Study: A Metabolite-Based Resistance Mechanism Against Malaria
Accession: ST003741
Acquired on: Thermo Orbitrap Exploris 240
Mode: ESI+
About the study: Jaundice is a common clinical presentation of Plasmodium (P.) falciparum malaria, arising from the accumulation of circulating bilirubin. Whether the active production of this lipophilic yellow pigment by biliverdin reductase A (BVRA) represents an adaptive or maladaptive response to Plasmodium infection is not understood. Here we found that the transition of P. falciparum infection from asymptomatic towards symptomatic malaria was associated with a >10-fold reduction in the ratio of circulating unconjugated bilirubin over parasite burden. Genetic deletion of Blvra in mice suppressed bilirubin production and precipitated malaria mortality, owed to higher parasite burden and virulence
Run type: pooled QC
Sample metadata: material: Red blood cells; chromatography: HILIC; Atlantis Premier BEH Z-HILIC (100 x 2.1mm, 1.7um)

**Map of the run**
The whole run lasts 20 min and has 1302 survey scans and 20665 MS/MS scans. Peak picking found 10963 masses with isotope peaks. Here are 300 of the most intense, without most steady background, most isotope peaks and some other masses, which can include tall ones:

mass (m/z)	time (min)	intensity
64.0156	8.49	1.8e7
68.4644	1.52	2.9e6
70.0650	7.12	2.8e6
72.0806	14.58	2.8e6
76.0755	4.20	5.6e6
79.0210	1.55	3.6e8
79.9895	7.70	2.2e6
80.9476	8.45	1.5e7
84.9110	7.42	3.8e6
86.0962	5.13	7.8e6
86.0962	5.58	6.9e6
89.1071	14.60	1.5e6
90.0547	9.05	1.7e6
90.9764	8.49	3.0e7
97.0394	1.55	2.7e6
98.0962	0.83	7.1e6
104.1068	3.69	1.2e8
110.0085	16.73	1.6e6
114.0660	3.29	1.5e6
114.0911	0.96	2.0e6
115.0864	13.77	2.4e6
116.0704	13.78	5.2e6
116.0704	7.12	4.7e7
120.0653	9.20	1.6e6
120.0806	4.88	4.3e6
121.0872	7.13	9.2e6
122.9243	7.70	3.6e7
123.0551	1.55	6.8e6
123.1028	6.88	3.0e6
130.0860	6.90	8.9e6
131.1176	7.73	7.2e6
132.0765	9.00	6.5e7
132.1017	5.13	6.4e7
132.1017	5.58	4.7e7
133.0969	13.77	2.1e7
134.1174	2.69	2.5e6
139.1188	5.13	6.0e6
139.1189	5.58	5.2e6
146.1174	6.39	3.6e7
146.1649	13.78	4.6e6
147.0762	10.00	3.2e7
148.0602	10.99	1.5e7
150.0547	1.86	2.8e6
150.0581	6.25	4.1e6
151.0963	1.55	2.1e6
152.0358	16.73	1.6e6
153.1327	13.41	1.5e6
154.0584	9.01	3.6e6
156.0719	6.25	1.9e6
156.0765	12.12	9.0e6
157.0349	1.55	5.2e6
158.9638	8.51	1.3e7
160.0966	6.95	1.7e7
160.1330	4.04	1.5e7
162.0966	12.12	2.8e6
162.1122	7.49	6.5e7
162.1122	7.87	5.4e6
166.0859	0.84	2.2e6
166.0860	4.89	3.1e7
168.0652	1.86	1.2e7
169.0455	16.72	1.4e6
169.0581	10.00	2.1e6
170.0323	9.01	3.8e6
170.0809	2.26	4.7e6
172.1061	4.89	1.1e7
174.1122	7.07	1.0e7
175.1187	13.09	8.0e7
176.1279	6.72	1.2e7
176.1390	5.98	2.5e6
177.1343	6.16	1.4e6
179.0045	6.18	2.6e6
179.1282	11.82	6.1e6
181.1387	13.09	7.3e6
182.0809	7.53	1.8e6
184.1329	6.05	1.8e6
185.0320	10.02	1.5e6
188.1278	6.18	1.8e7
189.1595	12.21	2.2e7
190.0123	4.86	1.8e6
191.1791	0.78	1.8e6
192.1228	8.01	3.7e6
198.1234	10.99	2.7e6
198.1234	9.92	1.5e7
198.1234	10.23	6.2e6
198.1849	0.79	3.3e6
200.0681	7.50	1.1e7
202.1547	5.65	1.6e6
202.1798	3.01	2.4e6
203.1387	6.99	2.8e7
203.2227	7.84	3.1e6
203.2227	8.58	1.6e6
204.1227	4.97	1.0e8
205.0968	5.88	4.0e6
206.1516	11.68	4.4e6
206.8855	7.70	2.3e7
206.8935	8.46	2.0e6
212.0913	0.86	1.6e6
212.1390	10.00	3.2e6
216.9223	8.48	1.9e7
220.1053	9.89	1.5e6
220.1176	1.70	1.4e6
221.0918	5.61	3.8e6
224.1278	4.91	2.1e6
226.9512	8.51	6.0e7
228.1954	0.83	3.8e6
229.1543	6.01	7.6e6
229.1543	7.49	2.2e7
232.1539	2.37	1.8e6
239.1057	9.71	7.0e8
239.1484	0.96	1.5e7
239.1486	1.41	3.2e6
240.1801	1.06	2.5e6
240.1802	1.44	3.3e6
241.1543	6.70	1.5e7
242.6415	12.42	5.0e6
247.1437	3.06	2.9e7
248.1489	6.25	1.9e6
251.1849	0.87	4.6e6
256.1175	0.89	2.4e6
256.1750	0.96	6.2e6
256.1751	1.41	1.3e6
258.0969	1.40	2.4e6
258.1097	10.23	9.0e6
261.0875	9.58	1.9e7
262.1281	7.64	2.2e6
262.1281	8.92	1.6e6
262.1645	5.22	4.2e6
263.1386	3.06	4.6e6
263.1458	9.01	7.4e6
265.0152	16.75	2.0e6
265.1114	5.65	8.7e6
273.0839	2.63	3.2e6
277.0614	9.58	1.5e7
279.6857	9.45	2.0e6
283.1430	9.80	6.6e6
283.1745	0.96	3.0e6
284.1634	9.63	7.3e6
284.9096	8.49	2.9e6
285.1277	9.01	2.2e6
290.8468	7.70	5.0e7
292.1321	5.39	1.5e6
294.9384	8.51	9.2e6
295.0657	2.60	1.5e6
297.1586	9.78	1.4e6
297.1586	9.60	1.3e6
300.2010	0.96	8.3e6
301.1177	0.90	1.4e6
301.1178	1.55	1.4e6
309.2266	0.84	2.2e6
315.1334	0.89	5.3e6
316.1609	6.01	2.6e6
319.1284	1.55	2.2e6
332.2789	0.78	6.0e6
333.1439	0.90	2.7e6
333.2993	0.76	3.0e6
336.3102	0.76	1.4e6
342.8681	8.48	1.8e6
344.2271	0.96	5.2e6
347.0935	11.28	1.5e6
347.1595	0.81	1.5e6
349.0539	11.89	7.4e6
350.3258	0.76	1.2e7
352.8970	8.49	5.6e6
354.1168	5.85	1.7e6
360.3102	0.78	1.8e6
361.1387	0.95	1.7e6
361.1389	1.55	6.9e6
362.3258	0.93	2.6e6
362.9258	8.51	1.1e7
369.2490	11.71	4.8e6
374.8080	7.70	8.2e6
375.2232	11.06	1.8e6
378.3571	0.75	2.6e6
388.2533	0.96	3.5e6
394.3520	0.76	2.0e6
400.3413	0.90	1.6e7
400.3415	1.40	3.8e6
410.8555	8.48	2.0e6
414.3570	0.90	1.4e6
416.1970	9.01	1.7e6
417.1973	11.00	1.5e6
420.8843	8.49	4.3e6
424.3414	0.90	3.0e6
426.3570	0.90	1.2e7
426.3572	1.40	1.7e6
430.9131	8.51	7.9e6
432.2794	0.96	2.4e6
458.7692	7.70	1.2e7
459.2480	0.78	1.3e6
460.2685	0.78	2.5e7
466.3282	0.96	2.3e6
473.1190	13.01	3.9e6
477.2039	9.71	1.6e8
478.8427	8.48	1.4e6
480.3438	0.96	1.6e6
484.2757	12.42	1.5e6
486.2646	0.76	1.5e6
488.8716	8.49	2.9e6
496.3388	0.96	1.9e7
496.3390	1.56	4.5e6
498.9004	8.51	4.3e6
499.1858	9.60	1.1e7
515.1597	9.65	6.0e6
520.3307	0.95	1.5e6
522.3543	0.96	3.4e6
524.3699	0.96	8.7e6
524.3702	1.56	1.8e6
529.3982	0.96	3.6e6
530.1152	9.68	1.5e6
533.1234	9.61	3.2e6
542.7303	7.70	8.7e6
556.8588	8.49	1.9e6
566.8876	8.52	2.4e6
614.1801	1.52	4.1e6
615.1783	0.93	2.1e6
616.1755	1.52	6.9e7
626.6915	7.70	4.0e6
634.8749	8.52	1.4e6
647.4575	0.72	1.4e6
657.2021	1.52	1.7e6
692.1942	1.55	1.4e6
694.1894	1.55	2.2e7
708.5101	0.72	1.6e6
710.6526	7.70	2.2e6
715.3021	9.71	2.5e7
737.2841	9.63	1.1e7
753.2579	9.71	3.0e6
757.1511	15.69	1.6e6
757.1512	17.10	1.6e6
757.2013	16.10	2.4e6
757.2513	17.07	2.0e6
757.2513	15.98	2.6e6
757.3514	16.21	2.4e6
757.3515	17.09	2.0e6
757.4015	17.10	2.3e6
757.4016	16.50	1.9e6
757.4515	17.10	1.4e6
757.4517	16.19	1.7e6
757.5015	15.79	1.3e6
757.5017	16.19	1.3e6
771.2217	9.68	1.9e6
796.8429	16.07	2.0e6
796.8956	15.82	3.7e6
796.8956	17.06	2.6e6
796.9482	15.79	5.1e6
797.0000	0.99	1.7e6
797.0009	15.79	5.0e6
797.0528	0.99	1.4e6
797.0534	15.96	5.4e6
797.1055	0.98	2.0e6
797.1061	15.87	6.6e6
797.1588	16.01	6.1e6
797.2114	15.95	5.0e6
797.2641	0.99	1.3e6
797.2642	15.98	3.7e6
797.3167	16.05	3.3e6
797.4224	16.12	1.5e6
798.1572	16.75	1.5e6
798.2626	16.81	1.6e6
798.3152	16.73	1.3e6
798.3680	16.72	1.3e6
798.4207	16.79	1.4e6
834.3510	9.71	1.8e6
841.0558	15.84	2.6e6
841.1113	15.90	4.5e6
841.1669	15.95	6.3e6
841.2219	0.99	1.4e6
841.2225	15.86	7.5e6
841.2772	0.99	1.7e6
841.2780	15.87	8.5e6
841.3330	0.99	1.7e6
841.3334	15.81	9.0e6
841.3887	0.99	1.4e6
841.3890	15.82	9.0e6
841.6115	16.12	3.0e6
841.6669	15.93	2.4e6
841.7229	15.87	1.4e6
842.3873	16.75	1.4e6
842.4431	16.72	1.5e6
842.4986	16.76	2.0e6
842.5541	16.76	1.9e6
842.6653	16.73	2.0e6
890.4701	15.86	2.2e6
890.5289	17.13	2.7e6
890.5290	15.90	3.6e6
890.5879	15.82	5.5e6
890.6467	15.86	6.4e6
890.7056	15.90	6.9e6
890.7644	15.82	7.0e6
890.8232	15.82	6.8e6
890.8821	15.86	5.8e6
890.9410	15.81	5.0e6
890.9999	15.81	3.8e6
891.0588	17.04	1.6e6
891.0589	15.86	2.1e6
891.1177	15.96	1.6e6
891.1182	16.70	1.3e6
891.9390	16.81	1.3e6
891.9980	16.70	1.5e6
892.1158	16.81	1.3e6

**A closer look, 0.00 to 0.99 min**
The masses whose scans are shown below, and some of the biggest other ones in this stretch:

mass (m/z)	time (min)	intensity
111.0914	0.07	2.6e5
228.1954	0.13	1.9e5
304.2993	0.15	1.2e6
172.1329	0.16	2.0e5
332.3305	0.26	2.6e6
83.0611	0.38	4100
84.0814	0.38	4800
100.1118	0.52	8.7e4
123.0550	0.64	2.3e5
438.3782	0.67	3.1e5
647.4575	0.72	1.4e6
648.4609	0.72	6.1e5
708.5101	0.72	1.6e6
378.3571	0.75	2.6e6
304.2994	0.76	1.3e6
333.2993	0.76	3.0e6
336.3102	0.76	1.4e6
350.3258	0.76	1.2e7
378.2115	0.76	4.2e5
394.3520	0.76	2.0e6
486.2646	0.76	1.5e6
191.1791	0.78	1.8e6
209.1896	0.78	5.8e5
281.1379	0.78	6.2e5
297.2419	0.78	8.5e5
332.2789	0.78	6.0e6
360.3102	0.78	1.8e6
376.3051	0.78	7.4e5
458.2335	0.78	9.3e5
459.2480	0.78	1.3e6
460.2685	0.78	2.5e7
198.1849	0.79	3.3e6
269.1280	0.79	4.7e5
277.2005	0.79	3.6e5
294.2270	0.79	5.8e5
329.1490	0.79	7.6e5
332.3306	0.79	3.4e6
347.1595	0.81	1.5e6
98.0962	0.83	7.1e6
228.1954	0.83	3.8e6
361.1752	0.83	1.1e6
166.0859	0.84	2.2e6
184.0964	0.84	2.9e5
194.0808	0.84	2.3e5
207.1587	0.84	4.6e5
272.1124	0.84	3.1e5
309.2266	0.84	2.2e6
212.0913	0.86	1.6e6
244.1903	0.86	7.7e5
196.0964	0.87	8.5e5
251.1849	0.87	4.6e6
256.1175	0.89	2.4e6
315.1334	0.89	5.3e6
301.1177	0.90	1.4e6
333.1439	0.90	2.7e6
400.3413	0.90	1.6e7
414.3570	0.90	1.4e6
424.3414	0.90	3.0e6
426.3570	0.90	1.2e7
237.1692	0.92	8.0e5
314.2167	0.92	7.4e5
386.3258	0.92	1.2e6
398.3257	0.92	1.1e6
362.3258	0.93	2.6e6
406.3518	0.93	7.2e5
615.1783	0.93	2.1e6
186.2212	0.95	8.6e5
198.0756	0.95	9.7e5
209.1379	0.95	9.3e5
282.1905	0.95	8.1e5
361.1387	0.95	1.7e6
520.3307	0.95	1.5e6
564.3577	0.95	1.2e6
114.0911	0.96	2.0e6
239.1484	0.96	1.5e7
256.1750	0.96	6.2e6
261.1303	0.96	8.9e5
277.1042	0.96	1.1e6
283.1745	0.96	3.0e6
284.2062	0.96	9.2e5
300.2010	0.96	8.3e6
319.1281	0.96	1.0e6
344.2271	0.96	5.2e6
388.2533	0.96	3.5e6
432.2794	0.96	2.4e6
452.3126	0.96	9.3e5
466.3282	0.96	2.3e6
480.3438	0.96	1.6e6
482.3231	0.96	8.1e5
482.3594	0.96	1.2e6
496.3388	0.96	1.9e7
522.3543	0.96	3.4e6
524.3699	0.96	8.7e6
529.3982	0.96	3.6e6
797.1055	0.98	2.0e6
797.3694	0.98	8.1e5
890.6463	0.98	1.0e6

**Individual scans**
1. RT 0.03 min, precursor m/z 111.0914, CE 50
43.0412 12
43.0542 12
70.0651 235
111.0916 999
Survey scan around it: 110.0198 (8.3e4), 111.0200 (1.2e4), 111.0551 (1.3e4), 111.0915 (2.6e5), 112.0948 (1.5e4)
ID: The ion is C6H11N2+. Confidence 0.99.

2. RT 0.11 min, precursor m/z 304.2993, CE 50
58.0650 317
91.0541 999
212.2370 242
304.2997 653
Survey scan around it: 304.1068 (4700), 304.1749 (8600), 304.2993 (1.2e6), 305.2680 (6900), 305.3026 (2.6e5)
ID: The ion is C21H38N+. Confidence 1.00.

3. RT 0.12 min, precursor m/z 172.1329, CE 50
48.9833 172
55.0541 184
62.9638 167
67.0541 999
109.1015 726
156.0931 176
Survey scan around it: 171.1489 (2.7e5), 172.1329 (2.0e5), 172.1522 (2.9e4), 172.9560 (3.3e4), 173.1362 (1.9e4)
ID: The ion is C9H18NO2+. Confidence 1.00.

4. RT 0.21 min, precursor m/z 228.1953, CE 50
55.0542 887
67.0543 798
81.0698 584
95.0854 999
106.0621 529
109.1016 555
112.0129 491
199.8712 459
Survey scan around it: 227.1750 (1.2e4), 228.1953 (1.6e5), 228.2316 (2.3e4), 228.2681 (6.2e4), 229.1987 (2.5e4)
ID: The ion is C13H26NO2+. Confidence 1.00.

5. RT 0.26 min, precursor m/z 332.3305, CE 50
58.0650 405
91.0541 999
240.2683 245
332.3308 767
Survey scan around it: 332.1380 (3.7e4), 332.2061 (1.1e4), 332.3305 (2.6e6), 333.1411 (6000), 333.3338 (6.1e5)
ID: [M]+ of C23H42N: Benzyl-dimethyl-tetradecylammonium, CCCCCCCCCCCCCC[N+](C)(C)Cc1ccccc1, or an isomer much like it. Confidence 0.97. Likely class: Benzene and substituted derivatives.

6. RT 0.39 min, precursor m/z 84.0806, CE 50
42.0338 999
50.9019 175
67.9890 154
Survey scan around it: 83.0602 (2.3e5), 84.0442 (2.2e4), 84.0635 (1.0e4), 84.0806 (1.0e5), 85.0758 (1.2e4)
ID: The ion is C5H10N+. May be an in-source fragment. Confidence 1.00.

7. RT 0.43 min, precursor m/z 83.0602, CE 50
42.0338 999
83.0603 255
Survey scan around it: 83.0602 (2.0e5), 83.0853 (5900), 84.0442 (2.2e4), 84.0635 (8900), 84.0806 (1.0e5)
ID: The ion is C4H7N2+. Confidence 0.99.

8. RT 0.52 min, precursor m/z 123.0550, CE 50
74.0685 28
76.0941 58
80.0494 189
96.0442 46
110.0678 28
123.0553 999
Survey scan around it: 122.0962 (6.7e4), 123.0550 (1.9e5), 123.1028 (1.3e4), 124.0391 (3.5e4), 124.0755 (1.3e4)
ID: Likely formula C6H6N2O ([M+H]+, ion C6H7N2O+). Confidence 0.98.

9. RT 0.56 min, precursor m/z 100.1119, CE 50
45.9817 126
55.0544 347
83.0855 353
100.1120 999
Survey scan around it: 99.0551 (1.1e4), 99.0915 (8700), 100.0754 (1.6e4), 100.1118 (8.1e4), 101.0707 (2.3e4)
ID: The ion is C6H14N+. Confidence 1.00.

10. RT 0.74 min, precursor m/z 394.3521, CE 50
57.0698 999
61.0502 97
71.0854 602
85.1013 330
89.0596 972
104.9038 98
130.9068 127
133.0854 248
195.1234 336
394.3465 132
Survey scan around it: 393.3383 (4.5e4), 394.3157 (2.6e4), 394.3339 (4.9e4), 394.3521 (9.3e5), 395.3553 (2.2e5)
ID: Likely formula C21H44O5 ([M+NH4]+, ion C21H48NO5+). Confidence 0.96. Likely class: Organooxygen compounds.
Ranked candidates for C21H44O5 [M+NH4]+:
- 48% 2-[2-[2-(2-tridecoxyethoxy)ethoxy]ethoxy]ethanol, CCCCCCCCCCCCCOCCOCCOCCOCCO
- 52% not listed

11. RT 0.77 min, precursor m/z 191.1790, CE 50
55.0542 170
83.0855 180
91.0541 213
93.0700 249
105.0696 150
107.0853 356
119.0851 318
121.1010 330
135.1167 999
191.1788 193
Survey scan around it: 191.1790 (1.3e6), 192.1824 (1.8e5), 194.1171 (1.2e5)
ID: The ion is C14H23+. Confidence 1.00.

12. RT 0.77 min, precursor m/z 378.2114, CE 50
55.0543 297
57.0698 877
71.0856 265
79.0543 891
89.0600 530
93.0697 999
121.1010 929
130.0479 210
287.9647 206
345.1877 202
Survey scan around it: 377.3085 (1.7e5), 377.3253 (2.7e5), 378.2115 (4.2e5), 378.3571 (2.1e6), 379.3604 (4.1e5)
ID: Likely formula C17H28O8 ([M+NH4]+, ion C17H32NO8+). Confidence 0.95.

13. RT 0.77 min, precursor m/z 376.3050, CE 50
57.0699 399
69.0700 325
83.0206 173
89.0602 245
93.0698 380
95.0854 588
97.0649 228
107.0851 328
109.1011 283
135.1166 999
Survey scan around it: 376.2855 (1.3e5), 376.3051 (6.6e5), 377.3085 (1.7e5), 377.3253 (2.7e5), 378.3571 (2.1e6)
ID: The ion is C20H42NO5+. Confidence 0.99.

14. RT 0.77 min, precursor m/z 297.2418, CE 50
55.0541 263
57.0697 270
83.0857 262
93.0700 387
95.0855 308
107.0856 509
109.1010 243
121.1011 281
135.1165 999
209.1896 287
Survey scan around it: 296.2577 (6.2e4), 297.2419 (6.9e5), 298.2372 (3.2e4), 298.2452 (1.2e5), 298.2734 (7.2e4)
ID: The ion is C18H33O3+. Confidence 1.00.

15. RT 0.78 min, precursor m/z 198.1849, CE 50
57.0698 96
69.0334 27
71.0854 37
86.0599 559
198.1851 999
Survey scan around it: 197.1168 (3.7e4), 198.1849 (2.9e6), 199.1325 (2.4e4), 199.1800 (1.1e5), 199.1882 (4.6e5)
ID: Likely formula C12H23NO ([M+H]+, ion C12H24NO+). Confidence 0.86.
Ranked candidates:
- 8% N-Octyl-2-pyrrolidone, CCCCCCCCN1CCCC1=O as [M+H]+
- 6% 4-(octylamino)butanoic acid, CCCCCCCCNCCCC(=O)O as [M+H-H2O]+
- 86% not listed

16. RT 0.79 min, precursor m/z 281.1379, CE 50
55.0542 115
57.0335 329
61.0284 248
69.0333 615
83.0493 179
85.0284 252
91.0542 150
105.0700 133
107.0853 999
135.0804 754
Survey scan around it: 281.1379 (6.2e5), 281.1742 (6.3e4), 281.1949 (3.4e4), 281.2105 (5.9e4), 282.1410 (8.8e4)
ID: The ion is C15H21O5+. Confidence 1.00.
Ranked candidates for C15H22O6 [M+H-H2O]+:
- 27% Cc1ccc(C2OC(CO)C(O)C(C(O)CO)O2)cc1C
- 9% Cc1ccc(C2OCC(O)C(C(O)C(O)CO)O2)cc1C
- 7% Cc1ccc(C2OCC(O)C(C(O)C(O)CO)O2)c(C)c1
- 57% not listed

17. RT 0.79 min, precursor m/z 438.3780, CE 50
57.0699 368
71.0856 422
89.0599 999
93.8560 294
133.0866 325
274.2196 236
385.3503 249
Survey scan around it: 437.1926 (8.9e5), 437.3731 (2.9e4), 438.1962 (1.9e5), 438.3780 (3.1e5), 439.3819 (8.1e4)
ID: Likely formula C23H48O6 ([M+NH4]+, ion C23H52NO6+). Confidence 0.92. Likely class: Organooxygen compounds.
Ranked candidates for C23H48O6 [M+NH4]+:
- 28% 2-[2-[2-[2-(2-tridecoxyethoxy)ethoxy]ethoxy]ethoxy]ethanol, CCCCCCCCCCCCCOCCOCCOCCOCCOCCO
- 72% not listed

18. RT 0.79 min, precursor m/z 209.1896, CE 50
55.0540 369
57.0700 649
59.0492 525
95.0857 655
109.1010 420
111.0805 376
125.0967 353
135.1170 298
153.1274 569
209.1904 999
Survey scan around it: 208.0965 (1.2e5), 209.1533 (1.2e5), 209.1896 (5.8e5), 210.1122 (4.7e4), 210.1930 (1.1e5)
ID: Appears at about the same time as scan 14, which has this ion among its fragments, so it may be a piece broken off in the ion source. From this scan alone: The ion is C14H25O+. Confidence 1.00.

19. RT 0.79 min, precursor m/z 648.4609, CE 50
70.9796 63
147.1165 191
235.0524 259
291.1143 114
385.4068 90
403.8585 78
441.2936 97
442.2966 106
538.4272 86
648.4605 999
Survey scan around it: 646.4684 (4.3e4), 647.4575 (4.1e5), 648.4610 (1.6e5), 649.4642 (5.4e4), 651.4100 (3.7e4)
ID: [M+H]+ of C42H63O3P; best candidate, uncertain: Irgafos 168, CC(C)(C)c1ccc(OP(Oc2ccc(C(C)(C)C)cc2C(C)(C)C)Oc2ccc(C(C)(C)C)cc2C(C)(C)C)c(C(C)(C)C)c1. What was isolated is the M+1 isotope of that ion. Confidence 0.55.

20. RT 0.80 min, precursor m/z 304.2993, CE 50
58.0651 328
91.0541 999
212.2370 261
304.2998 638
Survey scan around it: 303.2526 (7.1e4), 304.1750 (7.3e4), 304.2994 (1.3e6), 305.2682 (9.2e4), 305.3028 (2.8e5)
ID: The ion is C21H38N+. Confidence 1.00. Likely class: Benzene and substituted derivatives.

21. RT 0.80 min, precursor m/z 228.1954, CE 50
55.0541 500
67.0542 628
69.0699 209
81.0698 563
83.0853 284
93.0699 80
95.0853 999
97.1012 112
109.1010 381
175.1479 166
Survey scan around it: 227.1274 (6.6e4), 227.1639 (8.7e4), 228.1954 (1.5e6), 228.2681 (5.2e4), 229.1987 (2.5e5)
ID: The ion is C13H26NO2+. Confidence 1.00.

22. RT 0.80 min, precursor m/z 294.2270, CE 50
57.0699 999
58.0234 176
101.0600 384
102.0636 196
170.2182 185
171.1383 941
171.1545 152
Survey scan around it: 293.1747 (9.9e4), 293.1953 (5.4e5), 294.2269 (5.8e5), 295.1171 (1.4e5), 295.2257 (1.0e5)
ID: Tentatively 2-[2-(2-hydroxyethoxy)ethoxy]ethyl 2-ethylhexanoate, CCCCC(CC)C(=O)OCCOCCOCCO or a related isomer (C14H28O5, [M+NH4]+). Some main peaks are unassigned, so the spectrum may be mixed.

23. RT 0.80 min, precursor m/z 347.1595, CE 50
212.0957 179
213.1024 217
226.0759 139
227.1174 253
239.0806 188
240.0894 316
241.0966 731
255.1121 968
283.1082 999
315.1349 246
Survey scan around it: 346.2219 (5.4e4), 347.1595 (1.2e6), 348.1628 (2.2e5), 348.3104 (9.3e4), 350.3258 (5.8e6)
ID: Likely formula C18H22N2O5 ([M+H]+, ion C18H23N2O5+). Confidence 0.93.

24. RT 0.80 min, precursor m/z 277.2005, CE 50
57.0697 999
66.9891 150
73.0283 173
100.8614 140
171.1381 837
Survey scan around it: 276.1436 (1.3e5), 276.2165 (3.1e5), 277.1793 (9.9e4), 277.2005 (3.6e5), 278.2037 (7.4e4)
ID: Comes out with scan 22, and together they fit one molecule, C14H28O5, as [M+NH4]+ there and [M+H]+ here. That would make the ion C14H29O5+.
Ranked candidates for C14H28O5 [M+H]+:
- 21% 2-[2-(2-hydroxyethoxy)ethoxy]ethyl 2-propylpentanoate, CCCC(CCC)C(=O)OCCOCCOCCO
- 12% 2-[2-(2-hydroxyethoxy)ethoxy]ethyl 2-ethylhexanoate, CCCCC(CC)C(=O)OCCOCCOCCO
- 67% not listed

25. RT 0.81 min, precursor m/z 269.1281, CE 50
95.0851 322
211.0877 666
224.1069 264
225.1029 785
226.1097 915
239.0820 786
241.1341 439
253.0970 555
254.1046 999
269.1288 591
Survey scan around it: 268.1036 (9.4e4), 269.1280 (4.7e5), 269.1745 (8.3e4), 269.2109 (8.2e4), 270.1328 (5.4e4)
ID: Likely formula C16H16N2O2 ([M+H]+, ion C16H17N2O2+). Confidence 0.92.
Ranked candidates for C16H16N2O2 [M+H]+:
- 24% C=C1C=C(C)c2cc3c(C)cc(O)nc3c(O)c2N1C
- 9% CC1=C(C)CC2=C(C1)C(=O)c1nc(C)c(C)nc1C2=O
- 3% CC1(C)C(=O)Nc2cc3c4c([nH]c3cc21)C(=O)CCC4 (in silico)
- 64% not listed

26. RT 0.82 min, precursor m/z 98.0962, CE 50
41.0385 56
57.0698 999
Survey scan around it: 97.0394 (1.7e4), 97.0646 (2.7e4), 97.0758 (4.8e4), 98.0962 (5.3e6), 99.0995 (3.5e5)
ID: The ion is C6H12N+. Confidence 0.99.

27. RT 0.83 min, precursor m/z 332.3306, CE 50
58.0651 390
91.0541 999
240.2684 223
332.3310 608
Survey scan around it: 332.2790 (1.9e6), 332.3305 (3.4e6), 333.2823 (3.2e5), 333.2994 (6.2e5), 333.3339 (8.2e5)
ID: The ion is C23H42N+. Confidence 1.00.

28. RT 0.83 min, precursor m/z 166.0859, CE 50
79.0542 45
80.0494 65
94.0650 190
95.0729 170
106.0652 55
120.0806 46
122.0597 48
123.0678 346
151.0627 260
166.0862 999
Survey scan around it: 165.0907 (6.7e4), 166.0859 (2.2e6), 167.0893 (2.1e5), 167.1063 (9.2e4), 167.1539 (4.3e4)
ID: The ion is C9H12NO2+. Confidence 0.99.

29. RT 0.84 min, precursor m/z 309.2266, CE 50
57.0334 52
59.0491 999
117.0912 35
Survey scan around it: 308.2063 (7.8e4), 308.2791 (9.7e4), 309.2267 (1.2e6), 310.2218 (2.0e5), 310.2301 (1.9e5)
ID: Likely formula C15H32O6 ([M+H]+, ion C15H33O6+). Confidence 1.00.
Ranked candidates for C15H32O6 [M+H]+:
- 28% PPG (5), CC(O)COC(C)COC(C)COC(C)COC(C)CO
- 8% CC(O)COCC(C)OC(C)COCC(C)OC(C)CO
- 4% CC(O)COC(C)COCC(C)OCC(C)OCC(C)O
- 3% OCCCOCCCOCCCOCCCOCCCO
- 57% not listed

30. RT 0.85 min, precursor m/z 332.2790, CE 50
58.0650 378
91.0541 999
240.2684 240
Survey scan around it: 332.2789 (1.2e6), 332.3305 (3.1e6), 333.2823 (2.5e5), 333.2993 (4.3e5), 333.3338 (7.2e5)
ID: The ion is C18H38NO4+. Confidence 0.99. Likely class: Fatty Acyls.

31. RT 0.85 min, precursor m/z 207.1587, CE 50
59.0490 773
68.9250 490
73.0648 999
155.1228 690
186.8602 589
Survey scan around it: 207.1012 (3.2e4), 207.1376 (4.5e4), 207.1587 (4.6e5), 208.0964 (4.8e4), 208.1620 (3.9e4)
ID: The ion is C10H23O4+. Confidence 0.98.
Ranked candidates for C10H22O4 [M+H]+:
- 19% COCC(C)OCC(C)OCC(C)O
- 81% not listed

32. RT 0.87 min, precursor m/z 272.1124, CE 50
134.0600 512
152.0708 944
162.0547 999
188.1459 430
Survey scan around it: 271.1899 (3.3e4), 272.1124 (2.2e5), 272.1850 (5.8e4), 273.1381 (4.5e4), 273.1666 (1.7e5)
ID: The ion is C12H18NO6+. Confidence 0.98.

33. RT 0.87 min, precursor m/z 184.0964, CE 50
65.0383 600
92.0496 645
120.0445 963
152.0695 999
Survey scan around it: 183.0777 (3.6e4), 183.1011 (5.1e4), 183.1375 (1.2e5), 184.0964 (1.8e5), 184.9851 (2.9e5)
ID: The ion is C9H14NO3+. May be an in-source fragment. Confidence 1.00.

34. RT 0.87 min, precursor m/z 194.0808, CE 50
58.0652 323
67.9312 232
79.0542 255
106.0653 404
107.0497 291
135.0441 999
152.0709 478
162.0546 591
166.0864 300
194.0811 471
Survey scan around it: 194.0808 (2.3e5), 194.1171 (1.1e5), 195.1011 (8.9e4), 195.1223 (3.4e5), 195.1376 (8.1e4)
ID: Likely formula C10H11NO3 ([M+H]+, ion C10H12NO3+). Confidence 0.96. Likely class: Carboxylic acids and derivatives.
Ranked candidates for C10H11NO3 [M+H]+:
- 50% N-acetyl-alpha-phenylglycine, CC(=O)NC(C(=O)O)c1ccccc1
- 50% not listed

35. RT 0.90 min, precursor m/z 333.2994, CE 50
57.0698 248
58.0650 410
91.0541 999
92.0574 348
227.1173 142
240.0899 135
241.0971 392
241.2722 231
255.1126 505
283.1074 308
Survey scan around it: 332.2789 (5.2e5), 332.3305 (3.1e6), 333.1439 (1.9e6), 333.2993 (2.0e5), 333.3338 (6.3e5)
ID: The ion is C19H41O4+. This scan alone may not settle the call. Some main peaks are unassigned, so the spectrum may be mixed. The spectrum may be mixed.

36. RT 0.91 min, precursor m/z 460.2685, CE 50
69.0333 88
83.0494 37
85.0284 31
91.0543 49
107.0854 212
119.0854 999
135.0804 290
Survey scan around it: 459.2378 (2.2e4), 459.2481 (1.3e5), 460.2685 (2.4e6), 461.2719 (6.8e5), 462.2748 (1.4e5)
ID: Tentative composition C26H38NO6+. This scan alone may not settle the call. Confidence 0.70.

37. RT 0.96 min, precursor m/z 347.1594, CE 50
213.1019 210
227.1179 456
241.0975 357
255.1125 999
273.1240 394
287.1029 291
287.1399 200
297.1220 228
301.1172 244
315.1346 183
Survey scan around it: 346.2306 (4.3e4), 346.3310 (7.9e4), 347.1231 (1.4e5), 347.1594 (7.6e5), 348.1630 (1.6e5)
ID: Mass differences fit CH4O to 315.1346, C2H6O to 301.1172. Likely formula C18H22N2O5 ([M+H]+, ion C18H23N2O5+). Confidence 0.88.

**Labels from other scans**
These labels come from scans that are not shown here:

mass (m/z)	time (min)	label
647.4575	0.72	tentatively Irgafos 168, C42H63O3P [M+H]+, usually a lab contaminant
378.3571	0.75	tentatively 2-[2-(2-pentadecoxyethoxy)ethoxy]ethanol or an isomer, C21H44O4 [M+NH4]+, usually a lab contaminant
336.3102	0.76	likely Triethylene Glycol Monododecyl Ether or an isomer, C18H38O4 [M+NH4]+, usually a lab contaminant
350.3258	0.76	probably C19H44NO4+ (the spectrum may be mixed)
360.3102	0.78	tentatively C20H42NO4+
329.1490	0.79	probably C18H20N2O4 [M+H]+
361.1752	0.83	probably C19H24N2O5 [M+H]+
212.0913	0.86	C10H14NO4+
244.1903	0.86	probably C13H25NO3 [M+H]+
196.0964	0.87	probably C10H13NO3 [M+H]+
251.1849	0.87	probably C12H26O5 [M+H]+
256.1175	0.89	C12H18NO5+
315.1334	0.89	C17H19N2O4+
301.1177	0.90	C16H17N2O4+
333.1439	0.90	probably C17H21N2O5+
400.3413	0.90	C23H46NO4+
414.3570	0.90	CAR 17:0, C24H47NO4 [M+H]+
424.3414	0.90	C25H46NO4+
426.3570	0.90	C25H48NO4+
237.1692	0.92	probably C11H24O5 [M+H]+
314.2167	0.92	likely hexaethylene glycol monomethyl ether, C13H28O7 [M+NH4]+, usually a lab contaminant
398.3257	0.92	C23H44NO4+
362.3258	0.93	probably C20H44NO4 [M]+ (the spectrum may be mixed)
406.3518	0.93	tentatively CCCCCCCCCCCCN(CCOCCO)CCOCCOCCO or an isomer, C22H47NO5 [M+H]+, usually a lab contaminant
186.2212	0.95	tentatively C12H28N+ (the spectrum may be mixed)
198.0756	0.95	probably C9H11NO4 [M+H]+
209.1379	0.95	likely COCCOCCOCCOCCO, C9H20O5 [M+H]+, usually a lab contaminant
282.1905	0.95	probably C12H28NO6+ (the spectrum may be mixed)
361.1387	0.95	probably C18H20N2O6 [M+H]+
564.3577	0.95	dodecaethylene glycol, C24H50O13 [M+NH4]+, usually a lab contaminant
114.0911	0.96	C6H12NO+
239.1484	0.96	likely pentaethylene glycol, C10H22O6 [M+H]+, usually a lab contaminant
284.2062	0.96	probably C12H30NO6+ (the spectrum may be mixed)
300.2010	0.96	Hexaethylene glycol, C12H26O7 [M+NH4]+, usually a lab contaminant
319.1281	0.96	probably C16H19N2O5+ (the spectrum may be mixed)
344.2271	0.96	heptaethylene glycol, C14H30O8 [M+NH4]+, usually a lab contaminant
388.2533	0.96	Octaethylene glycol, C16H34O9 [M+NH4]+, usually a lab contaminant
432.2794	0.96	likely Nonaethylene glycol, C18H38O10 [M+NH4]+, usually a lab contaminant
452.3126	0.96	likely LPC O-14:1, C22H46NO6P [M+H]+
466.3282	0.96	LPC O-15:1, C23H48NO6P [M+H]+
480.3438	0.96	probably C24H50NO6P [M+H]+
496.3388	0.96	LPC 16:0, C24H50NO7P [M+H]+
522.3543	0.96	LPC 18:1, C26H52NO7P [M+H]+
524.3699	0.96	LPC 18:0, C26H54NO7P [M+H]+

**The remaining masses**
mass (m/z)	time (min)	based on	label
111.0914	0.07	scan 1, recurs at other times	C6H11N2+ (perhaps background, or a peak's tail)
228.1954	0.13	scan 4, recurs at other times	C13H26NO2+ (perhaps background, or a peak's tail)
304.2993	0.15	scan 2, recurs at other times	C21H38N+ (perhaps background, or a peak's tail)
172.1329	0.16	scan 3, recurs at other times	C9H18NO2+ (perhaps background, or a peak's tail)
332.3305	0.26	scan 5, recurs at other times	Benzyl-dimethyl-tetradecylammonium or an isomer, C23H42N [M]+, usually a lab contaminant (perhaps background, or a peak's tail)
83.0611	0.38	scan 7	C4H7N2+
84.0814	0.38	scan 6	C5H10N+
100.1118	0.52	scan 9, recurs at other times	C6H14N+ (perhaps background, or a peak's tail)
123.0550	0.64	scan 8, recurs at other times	probably C6H6N2O [M+H]+ (perhaps background, or a peak's tail)
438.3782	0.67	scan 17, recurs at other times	probably C23H48O6 [M+NH4]+ (perhaps background, or a peak's tail)
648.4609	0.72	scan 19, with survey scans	probably an isotope peak of 647.4575
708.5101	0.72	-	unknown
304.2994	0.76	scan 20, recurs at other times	C21H38N+ (perhaps background, or a peak's tail)
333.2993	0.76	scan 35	probably C19H41O4+ (the spectrum may be mixed)
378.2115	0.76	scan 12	probably C17H28O8 [M+NH4]+
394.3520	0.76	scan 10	probably C21H44O5 [M+NH4]+
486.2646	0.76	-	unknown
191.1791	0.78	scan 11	C14H23+
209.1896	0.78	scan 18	C14H25O+
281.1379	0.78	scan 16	C15H21O5+
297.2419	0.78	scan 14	C18H33O3+
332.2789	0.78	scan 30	C18H38NO4+
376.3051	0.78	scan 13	C20H42NO5+
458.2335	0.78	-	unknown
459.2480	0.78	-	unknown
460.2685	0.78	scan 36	tentatively C26H38NO6+
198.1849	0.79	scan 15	probably C12H23NO [M+H]+
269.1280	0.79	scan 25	probably C16H16N2O2 [M+H]+
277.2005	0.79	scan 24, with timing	probably [M+H]+ of the molecule that gives 294.2270 (C14H28O5), usually a lab contaminant
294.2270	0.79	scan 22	tentatively 2-[2-(2-hydroxyethoxy)ethoxy]ethyl 2-ethylhexanoate or an isomer, C14H28O5 [M+NH4]+ (the spectrum may be mixed), usually a lab contaminant
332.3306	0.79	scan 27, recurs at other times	C23H42N+ (perhaps background, or a peak's tail)
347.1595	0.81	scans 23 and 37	probably C18H22N2O5 [M+H]+
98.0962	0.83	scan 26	C6H12N+
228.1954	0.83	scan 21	C13H26NO2+
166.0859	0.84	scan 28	C9H12NO2+
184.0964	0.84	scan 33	C9H14NO3+
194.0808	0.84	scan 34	probably C10H11NO3 [M+H]+
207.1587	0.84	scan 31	C10H23O4+
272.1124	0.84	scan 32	C12H18NO6+
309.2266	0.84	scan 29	probably C15H32O6 [M+H]+
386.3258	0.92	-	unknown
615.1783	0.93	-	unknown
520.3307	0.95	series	likely a PEG-type polymer or detergent, in a series 44.026 Da apart in neutral mass
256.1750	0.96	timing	probably [M+NH4]+ of the molecule that gives 239.1484 (likely pentaethylene glycol), usually a lab contaminant
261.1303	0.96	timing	probably [M+Na]+ of the molecule that gives 239.1484 (likely pentaethylene glycol), usually a lab contaminant
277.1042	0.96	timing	probably [M+K]+ of the molecule that gives 239.1484 (likely pentaethylene glycol), usually a lab contaminant
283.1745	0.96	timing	probably [M+H]+ of the molecule that gives 300.2010 (Hexaethylene glycol), usually a lab contaminant
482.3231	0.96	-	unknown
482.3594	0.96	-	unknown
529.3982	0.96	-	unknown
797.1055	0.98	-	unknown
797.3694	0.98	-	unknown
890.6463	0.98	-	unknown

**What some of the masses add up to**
- At 0.79 min, 2 masses probably come from one molecule, tentatively 2-[2-(2-hydroxyethoxy)ethoxy]ethyl 2-ethylhexanoate or an isomer (C14H28O5), usually a lab contaminant: 294.2270 [M+NH4]+ and 277.2005 [M+H]+.
- At 0.96 min, 4 masses probably come from one molecule, likely pentaethylene glycol (C10H22O6), usually a lab contaminant: 239.1484 [M+H]+, 261.1303 [M+Na]+, 256.1750 [M+NH4]+ and 277.1042 [M+K]+.
- At 0.96 min, 2 masses probably come from one molecule, Hexaethylene glycol (C12H26O7), usually a lab contaminant: 300.2010 [M+NH4]+ and 283.1745 [M+H]+.